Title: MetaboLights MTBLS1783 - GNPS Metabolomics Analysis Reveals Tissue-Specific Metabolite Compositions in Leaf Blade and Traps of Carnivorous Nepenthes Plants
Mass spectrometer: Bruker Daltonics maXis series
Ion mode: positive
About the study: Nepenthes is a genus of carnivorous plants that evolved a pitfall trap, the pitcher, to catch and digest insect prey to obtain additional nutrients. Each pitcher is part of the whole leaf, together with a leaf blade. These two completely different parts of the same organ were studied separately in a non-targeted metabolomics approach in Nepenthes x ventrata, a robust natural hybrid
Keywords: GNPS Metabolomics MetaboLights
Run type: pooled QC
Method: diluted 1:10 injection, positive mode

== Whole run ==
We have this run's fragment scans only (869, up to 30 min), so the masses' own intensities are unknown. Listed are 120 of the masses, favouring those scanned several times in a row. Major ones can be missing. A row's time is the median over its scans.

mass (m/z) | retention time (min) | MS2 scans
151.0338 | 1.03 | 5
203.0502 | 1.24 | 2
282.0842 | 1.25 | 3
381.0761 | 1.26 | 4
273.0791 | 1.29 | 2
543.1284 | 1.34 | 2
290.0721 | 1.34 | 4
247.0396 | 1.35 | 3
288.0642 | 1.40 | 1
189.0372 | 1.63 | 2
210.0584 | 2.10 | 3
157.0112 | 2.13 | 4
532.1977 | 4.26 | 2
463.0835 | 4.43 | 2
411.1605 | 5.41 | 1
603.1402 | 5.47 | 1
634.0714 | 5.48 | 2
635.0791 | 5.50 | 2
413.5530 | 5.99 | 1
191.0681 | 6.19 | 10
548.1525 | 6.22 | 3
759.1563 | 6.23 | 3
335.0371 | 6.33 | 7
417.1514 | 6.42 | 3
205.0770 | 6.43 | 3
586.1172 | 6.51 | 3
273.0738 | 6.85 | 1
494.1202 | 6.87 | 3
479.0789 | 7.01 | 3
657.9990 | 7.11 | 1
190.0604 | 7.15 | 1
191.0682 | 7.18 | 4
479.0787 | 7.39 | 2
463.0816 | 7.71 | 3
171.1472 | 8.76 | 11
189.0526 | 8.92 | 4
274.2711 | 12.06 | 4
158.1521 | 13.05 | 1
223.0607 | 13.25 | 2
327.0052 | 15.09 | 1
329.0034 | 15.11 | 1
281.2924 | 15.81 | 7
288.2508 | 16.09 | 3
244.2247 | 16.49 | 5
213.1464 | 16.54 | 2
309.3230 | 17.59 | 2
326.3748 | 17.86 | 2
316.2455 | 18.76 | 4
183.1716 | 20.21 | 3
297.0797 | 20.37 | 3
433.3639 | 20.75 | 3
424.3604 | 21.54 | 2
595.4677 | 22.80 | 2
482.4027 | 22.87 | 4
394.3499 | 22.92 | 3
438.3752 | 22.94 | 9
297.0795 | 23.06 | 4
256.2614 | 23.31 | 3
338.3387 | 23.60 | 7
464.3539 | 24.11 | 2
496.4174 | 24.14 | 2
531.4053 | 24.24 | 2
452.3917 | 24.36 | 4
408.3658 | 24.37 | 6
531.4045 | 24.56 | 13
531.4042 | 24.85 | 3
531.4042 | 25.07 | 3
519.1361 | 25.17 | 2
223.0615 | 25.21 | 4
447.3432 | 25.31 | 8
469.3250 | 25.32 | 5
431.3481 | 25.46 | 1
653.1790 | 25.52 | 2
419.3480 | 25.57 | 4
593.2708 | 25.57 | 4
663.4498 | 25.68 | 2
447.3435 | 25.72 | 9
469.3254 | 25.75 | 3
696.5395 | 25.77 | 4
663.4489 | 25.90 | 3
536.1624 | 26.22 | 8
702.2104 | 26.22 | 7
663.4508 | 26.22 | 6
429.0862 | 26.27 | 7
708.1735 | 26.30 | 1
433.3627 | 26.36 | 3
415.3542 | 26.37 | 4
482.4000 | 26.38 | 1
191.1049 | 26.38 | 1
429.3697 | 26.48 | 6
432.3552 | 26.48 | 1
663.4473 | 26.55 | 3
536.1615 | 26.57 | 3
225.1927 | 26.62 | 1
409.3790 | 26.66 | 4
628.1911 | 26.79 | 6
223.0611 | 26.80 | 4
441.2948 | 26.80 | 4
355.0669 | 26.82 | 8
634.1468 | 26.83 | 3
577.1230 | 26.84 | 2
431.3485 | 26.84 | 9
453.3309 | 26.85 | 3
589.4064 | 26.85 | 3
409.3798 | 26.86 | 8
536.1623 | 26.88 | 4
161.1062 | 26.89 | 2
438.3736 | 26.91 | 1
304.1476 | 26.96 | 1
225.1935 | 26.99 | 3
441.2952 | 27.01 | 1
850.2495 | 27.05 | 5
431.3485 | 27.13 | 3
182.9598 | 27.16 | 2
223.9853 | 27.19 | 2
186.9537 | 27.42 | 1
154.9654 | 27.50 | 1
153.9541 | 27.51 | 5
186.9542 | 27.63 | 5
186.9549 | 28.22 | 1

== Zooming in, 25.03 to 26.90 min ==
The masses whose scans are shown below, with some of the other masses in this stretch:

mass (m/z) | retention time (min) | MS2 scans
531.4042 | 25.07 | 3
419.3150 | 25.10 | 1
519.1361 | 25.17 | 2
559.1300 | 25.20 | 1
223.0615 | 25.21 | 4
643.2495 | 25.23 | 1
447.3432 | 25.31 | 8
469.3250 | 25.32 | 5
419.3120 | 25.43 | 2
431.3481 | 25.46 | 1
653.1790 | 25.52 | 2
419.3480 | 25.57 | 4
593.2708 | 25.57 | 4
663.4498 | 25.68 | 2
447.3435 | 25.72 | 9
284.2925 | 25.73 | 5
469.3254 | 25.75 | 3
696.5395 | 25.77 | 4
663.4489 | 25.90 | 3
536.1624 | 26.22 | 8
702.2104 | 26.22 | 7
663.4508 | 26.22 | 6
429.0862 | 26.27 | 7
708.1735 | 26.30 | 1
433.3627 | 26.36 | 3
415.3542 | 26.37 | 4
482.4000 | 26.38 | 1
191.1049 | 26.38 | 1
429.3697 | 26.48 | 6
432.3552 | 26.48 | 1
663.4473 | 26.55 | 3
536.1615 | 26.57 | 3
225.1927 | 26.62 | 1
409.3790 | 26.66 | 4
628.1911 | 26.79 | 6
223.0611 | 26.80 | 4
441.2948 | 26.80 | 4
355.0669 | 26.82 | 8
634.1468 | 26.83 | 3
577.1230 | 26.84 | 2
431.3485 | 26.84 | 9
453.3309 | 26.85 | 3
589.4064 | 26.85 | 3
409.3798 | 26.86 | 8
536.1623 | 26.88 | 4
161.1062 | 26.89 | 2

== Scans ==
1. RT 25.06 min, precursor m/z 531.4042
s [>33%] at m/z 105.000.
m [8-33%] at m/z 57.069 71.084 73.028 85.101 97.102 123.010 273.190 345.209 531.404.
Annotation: Likely formula C30H58O5S ([M+H]+, ion C30H59O5S+). (p = 0.91). Likely class: Carboxylic acids and derivatives.
Annotated peaks:
- 57.069: C4H9+
- 73.028: C3H5O2+
- 85.101: C6H13+
- 97.102: C7H13+
- 105.000: C3H5O2S+
- 123.010: C3H7O3S+
- 273.190: C15H29O2S+
- 345.209: C18H33O4S+
- 531.404: C30H59O5S+ (precursor)

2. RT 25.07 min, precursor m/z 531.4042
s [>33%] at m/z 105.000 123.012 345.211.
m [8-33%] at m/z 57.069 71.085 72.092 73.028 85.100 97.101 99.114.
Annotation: C30H58O5S, [M+H]+: O(CCCCCCCCCCCC)C(=O)CCSCCC(=O)OCCCCCCC(O)CCCCC or an isomer (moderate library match). The spectrum does not place double bonds or branches. Belongs to Carboxylic acids and derivatives.
Annotated peaks:
- 71.085: C5H11+
- 73.028: C3H5O2+
- 85.100: C6H13+
- 97.101: C7H13+
- 105.000: C3H5O2S+
- 123.012: C3H7O3S+
- 345.211: C18H33O4S+

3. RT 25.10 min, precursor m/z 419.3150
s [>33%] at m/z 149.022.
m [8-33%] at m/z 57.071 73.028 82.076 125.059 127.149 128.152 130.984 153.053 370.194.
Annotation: Composition C26H43O4+; not identified further. A better scan would help confirm this. Some main peaks are unassigned, so the spectrum may be mixed.

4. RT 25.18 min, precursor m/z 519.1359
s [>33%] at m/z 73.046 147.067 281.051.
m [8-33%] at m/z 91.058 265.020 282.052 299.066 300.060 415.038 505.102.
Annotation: Likely siloxane background ion. A better scan would help confirm this. (p = 0.93)

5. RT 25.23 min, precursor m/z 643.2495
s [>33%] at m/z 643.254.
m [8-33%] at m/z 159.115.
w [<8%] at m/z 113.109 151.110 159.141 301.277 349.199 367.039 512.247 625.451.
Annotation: Ion formula probably C36H36N4NaO6+. Another ion of the same compound would help confirm this.

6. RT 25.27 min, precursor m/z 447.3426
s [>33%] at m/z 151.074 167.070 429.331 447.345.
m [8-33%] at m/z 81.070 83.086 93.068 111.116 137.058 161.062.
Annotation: Ion formula probably C28H47O4+. A better scan would help confirm this. (p = 0.89).
Annotated peaks:
- 81.070: C6H9+
- 83.086: C6H11+
- 111.116: C8H15+
- 151.074: C9H11O2+
- 167.070: C9H11O3+
- 447.345: C28H47O4+ (precursor)

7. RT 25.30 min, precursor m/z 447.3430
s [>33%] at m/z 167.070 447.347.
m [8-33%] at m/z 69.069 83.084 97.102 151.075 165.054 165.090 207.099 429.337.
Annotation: Composition C28H47O4+; not identified further. (p = 0.91).
Annotated peaks:
- 69.069: C5H9+
- 83.084: C6H11+
- 97.102: C7H13+
- 151.075: C9H11O2+
- 165.054: C9H9O3+
- 165.090: C10H13O2+
- 167.070: C9H11O3+
- 429.337: C28H45O3+
- 447.347: C28H47O4+ (precursor)

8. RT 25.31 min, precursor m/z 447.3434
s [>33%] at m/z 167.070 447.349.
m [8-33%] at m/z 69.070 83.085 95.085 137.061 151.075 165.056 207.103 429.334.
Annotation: Composition C28H47O4+; not identified further. (p = 0.91).
Annotated peaks:
- 69.070: C5H9+
- 83.085: C6H11+
- 95.085: C7H11+
- 151.075: C9H11O2+
- 167.070: C9H11O3+
- 207.103: C12H15O3+
- 429.334: C28H45O3+
- 447.349: C28H47O4+ (precursor)

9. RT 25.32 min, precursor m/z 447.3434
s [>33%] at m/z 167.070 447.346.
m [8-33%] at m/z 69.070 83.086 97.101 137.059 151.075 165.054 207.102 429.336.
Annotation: Composition C28H47O4+; not identified further. (p = 0.91).
Annotated peaks:
- 69.070: C5H9+
- 83.086: C6H11+
- 97.101: C7H13+
- 137.059: C8H9O2+
- 151.075: C9H11O2+
- 165.054: C9H9O3+
- 167.070: C9H11O3+
- 207.102: C12H15O3+
- 429.336: C28H45O3+
- 447.346: C28H47O4+ (precursor)

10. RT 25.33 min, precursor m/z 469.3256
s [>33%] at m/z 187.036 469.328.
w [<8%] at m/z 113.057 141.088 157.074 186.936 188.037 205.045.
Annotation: Ion formula probably C30H45O4+. A better scan would help confirm this.

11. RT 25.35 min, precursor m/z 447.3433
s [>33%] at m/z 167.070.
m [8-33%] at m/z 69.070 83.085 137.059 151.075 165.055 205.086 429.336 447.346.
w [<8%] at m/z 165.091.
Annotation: Composition C28H47O4+; not identified further. (p = 0.91).
Annotated peaks:
- 69.070: C5H9+
- 83.085: C6H11+
- 137.059: C8H9O2+
- 151.075: C9H11O2+
- 165.055: C9H9O3+
- 165.091: C10H13O2+
- 167.070: C9H11O3+
- 205.086: C12H13O3+
- 429.336: C28H45O3+
- 447.346: C28H47O4+ (precursor)

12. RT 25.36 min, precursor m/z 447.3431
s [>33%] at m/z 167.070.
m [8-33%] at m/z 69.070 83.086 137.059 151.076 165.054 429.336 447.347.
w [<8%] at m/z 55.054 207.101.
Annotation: Composition C28H47O4+; not identified further. (p = 0.91).
Annotated peaks:
- 55.054: C4H7+
- 69.070: C5H9+
- 83.086: C6H11+
- 137.059: C8H9O2+
- 151.076: C9H11O2+
- 165.054: C9H9O3+
- 167.070: C9H11O3+
- 207.101: C12H15O3+
- 429.336: C28H45O3+
- 447.347: C28H47O4+ (precursor)

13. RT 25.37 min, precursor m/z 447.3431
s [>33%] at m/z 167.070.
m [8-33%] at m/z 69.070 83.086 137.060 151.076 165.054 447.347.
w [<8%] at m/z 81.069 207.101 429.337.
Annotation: Composition C28H47O4+; not identified further. (p = 0.91).
Annotated peaks:
- 69.070: C5H9+
- 81.069: C6H9+
- 83.086: C6H11+
- 137.060: C8H9O2+
- 151.076: C9H11O2+
- 165.054: C9H9O3+
- 167.070: C9H11O3+
- 207.101: C12H15O3+
- 429.337: C28H45O3+
- 447.347: C28H47O4+ (precursor)

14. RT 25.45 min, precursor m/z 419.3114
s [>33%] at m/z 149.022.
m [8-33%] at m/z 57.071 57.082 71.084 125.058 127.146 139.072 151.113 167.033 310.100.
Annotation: Composition C26H43O4+; not identified further. A better scan would help confirm this. Some main peaks are unassigned, so the spectrum may be mixed.

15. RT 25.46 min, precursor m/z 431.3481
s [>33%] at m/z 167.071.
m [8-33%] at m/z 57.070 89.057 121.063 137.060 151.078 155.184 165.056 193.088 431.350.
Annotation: Composition C28H47O3+; not identified further. A better scan would help confirm this.

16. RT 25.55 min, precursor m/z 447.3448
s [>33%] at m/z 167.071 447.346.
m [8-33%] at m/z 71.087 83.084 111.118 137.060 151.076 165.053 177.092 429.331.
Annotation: Composition C28H47O4+; not identified further. (p = 0.91).
Annotated peaks:
- 83.084: C6H11+
- 137.060: C8H9O2+
- 151.076: C9H11O2+
- 165.053: C9H9O3+
- 167.071: C9H11O3+
- 447.346: C28H47O4+ (precursor)

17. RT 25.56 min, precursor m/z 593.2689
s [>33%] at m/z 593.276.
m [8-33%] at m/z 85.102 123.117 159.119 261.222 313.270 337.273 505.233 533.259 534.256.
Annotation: Ion formula probably C35H37N4O5+. A better scan would help confirm this.

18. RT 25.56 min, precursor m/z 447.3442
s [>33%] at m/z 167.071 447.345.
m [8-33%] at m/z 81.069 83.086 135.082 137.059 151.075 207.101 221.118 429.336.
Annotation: Ion formula probably C28H47O4+. (p = 0.57).
Annotated peaks:
- 81.069: C6H9+
- 83.086: C6H11+
- 137.059: C8H9O2+
- 151.075: C9H11O2+
- 167.071: C9H11O3+
- 207.101: C12H15O3+
- 221.118: C13H17O3+
- 429.336: C28H45O3+
- 447.345: C28H47O4+ (precursor)

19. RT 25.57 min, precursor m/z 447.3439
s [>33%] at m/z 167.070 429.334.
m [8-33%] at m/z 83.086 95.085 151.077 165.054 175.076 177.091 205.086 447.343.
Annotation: Composition C28H47O4+; not identified further. (p = 0.91).
Annotated peaks:
- 83.086: C6H11+
- 95.085: C7H11+
- 165.054: C9H9O3+
- 167.070: C9H11O3+
- 175.076: C11H11O2+
- 177.091: C11H13O2+
- 205.086: C12H13O3+
- 429.334: C28H45O3+
- 447.343: C28H47O4+ (precursor)

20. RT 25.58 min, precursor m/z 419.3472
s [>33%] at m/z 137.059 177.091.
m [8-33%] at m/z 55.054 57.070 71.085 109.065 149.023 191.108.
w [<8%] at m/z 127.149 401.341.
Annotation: Likely formula C27H46O3 ([M+H]+, ion C27H47O3+). (p = 0.84). Likely class: Prenol lipids.
Candidates for C27H46O3 [M+H]+, with the chance of each:
- 0.10 Cc1cc(O)cc2c1OC(C)(CCCC(C)CCCC(C)CCCC(C)CO)CC2
- 0.90 not listed
Annotated peaks:
- 55.054: C4H7+
- 57.070: C4H9+
- 71.085: C5H11+
- 109.065: C7H9O+
- 137.059: C8H9O2+
- 177.091: C11H13O2+
- 401.341: C27H45O2+

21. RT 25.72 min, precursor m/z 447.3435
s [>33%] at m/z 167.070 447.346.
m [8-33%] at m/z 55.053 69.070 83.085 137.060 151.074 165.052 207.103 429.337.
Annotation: Composition C28H47O4+; not identified further. (p = 0.91).
Annotated peaks:
- 55.053: C4H7+
- 69.070: C5H9+
- 83.085: C6H11+
- 137.060: C8H9O2+
- 151.074: C9H11O2+
- 167.070: C9H11O3+
- 429.337: C28H45O3+
- 447.346: C28H47O4+ (precursor)

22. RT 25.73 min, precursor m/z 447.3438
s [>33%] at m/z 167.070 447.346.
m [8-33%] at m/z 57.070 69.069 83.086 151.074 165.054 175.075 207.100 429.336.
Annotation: Composition C28H47O4+; not identified further. (p = 0.91).
Annotated peaks:
- 57.070: C4H9+
- 69.069: C5H9+
- 83.086: C6H11+
- 151.074: C9H11O2+
- 165.054: C9H9O3+
- 167.070: C9H11O3+
- 175.075: C11H11O2+
- 207.100: C12H15O3+
- 429.336: C28H45O3+
- 447.346: C28H47O4+ (precursor)

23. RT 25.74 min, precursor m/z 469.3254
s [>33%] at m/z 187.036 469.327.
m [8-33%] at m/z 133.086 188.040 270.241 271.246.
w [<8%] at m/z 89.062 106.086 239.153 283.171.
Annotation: Composition C28H46NaO4+; not identified further. Another ion of the same compound would help confirm this.

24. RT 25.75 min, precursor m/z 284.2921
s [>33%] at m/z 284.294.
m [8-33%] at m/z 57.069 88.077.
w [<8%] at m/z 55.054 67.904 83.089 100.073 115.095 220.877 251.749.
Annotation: Ion formula probably C18H38NO+.

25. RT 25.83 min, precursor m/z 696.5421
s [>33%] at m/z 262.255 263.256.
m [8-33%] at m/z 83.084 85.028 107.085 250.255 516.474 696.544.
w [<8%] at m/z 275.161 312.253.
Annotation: Composition C40H74NO8+; not identified further.

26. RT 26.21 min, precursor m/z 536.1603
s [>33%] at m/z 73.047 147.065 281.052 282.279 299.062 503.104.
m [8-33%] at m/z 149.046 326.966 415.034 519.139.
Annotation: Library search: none. No formula scored well.

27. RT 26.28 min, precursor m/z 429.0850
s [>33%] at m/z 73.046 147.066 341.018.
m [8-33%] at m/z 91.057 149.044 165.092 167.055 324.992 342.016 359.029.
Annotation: Likely siloxane background ion. (p = 0.95)

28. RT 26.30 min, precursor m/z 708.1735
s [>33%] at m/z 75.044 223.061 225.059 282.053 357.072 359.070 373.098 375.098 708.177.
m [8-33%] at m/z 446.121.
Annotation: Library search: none. No formula scored well. By mass alone: 75.044 C3H7O2+.

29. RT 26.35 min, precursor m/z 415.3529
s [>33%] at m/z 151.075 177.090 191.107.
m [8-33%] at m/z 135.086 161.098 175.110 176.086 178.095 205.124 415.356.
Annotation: Ion formula probably C28H47O2+. A better scan would help confirm this. (p = 0.90).
Candidates for C28H46O2 [M+H]+, with the chance of each:
- 0.07 CC(C)=CCCC(C)CCCC(C)CCCC1(C)CCc2c(C)c(O)cc(C)c2O1
- 0.07 CC(=CCCC(C)CCCC1(C)CCc2cc(O)c(C)c(C)c2O1)CCCC(C)C
- 0.06 CC(C)=CCCC(C)CCCC(C)CCCC1(C)CCc2cc(O)c(C)c(C)c2O1
- 0.06 CC(=CCCC(C)CCCC1(C)CCc2c(C)c(O)cc(C)c2O1)CCCC(C)C
- 0.05 CC(=CCC1=CC(=O)C(C)=C(C)C1=O)CCCC(C)CCCC(C)CCCC(C)C
- 0.69 not listed
Annotated peaks:
- 151.075: C9H11O2+
- 175.110: C12H15O+
- 177.090: C11H13O2+
- 191.107: C12H15O2+
- 415.356: C28H47O2+ (precursor)

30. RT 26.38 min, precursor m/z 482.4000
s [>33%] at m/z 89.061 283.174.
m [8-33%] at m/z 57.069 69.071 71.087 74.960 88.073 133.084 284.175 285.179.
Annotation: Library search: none. No formula scored well. By mass alone: 69.071 C5H9+, 57.069 C4H9+.

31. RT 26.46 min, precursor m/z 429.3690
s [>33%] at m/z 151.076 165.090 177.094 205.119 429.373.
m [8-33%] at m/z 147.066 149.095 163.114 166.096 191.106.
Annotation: Ion formula probably C29H49O2+.

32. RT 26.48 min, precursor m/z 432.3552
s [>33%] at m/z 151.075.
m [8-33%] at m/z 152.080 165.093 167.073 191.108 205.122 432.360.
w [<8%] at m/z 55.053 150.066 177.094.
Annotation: Ion formula probably C28H47O3+. The selected precursor is its M+1 isotope peak. (p = 0.50)

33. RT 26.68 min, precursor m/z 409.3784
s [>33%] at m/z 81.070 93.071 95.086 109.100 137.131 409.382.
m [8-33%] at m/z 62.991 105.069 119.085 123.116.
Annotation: Likely formula C30H50O ([M+H-H2O]+, ion C30H49+). A better scan would help confirm this. (p = 0.78).
Annotated peaks:
- 81.070: C6H9+
- 93.071: C7H9+
- 95.086: C7H11+
- 105.069: C8H9+
- 109.100: C8H13+
- 119.085: C9H11+
- 123.116: C9H15+
- 137.131: C10H17+
- 409.382: C30H49+ (precursor)

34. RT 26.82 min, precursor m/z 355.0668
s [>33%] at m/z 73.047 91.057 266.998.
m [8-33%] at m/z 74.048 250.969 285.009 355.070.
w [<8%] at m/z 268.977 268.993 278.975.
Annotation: Likely siloxane background ion. (p = 0.95)

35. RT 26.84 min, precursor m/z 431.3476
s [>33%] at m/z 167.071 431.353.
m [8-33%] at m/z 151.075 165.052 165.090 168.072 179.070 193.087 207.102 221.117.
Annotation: Ion formula probably C28H47O3+. (p = 0.72).
Candidates for C28H46O3 [M+H]+, with the chance of each:
- 0.11 CC1=C(C)C2=C(CCC(C)(CCCC(C)CCCC(C)CCCC(C)C)O2)C(=O)C1=O
- 0.06 CC(=CCC1=C(O)C(C)=C(C)C(=O)C1=O)CCCC(C)CCCC(C)CCCC(C)C
- 0.05 Cc1c(O)cc2c(c1C)OC(C)(CCCC(C)CCCC(C)CCCC(C)C)CC2=O
- 0.03 Cc1c(O)cc2c(c1C=O)OC(C)(CCCC(C)CCCC(C)CCCC(C)C)CC2
- 0.75 not listed
Annotated peaks:
- 151.075: C9H11O2+
- 165.090: C10H13O2+
- 167.071: C9H11O3+
- 179.070: C10H11O3+
- 193.087: C11H13O3+
- 207.102: C12H15O3+
- 221.117: C13H17O3+
- 431.353: C28H47O3+ (precursor)

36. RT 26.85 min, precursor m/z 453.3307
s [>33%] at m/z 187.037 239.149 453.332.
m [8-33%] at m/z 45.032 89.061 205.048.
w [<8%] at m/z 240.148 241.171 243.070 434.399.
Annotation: Ion formula probably C23H50O6P+. A better scan would help confirm this. (p = 0.75).
Candidates for C23H49O6P [M+H]+, with the chance of each:
- 0.06 2-ethoxyethyl nonadecoxy hydrogen phosphate, CCCCCCCCCCCCCCCCCCCOOP(=O)(O)OCCOCC
- 0.04 2-(2-nonadecoxyethoxy)ethyl dihydrogen phosphate, CCCCCCCCCCCCCCCCCCCOCCOCCOP(=O)(O)O
- 0.90 not listed
Annotated peaks:
- 45.032: C2H5O+
- 187.037: C4H12O6P+
- 453.332: C23H50O6P+ (precursor)

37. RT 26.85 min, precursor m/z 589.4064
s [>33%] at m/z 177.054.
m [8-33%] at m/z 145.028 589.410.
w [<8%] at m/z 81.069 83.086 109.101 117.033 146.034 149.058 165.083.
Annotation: Ion formula probably C35H57O7+. (p = 0.80).
Annotated peaks:
- 145.028: C9H5O2+
- 177.054: C10H9O3+
- 589.410: C35H57O7+ (precursor)

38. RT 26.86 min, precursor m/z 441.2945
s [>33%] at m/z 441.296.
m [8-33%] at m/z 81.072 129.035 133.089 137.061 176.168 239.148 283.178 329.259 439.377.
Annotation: Ion formula probably C26H42NaO4+. A better scan would help confirm this. Some main peaks are unassigned, so the spectrum may be mixed.

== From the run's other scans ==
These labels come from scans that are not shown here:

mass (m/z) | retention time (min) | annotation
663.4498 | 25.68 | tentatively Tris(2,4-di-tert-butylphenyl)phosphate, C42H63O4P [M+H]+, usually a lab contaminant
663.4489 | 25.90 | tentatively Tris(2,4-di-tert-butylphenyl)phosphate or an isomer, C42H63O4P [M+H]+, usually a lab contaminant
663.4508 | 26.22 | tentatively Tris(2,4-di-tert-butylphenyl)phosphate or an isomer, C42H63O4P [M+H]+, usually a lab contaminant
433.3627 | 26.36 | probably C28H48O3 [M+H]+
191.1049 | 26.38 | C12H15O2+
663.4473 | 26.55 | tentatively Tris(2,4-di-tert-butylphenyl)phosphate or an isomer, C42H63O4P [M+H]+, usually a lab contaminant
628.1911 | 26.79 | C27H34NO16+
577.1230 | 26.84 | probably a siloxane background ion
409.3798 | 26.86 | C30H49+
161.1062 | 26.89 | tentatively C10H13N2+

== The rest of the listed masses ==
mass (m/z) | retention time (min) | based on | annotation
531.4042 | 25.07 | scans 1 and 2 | tentatively CCCCCCCCCCCCOC(=O)CCSCCC(=O)OCCCCCCC(O)CCCCC or an isomer, C30H58O5S [M+H]+, usually a lab contaminant
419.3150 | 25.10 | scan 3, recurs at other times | probably C26H43O4+ (the spectrum may be mixed) (perhaps background, or a peak's tail)
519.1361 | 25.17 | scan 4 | probably a siloxane background ion
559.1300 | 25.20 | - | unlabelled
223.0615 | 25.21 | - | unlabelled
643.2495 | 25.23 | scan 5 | tentatively C36H36N4NaO6+
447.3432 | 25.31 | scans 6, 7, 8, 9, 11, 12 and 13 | tentatively C28H47O4+
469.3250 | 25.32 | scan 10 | tentatively C30H45O4+
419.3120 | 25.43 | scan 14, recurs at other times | probably C26H43O4+ (the spectrum may be mixed) (perhaps background, or a peak's tail)
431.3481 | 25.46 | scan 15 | probably C28H47O3+
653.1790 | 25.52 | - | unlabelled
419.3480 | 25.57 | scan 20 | probably C27H46O3 [M+H]+
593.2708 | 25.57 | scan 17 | tentatively C35H37N4O5+
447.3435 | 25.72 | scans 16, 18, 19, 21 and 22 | C28H47O4+
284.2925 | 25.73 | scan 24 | tentatively C18H38NO+
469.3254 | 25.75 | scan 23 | probably C28H46NaO4+
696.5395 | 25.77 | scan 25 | probably C40H74NO8+
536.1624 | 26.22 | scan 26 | unlabelled
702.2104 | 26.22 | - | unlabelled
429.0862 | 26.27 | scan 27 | probably a siloxane background ion
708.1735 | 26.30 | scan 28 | unlabelled
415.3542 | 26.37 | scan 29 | tentatively C28H47O2+
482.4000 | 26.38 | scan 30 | unlabelled
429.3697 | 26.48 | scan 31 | tentatively C29H49O2+
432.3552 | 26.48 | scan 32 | perhaps an isotope peak of C28H47O3+
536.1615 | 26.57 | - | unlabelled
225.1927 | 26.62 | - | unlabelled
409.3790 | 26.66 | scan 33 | probably C30H50O [M+H-H2O]+
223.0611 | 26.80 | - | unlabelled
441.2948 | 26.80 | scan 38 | tentatively C26H42NaO4+ (the spectrum may be mixed)
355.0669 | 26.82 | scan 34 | probably a siloxane background ion
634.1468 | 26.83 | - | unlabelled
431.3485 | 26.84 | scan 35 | tentatively C28H47O3+
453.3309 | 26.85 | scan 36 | tentatively C23H50O6P+
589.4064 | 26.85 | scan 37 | tentatively C35H57O7+
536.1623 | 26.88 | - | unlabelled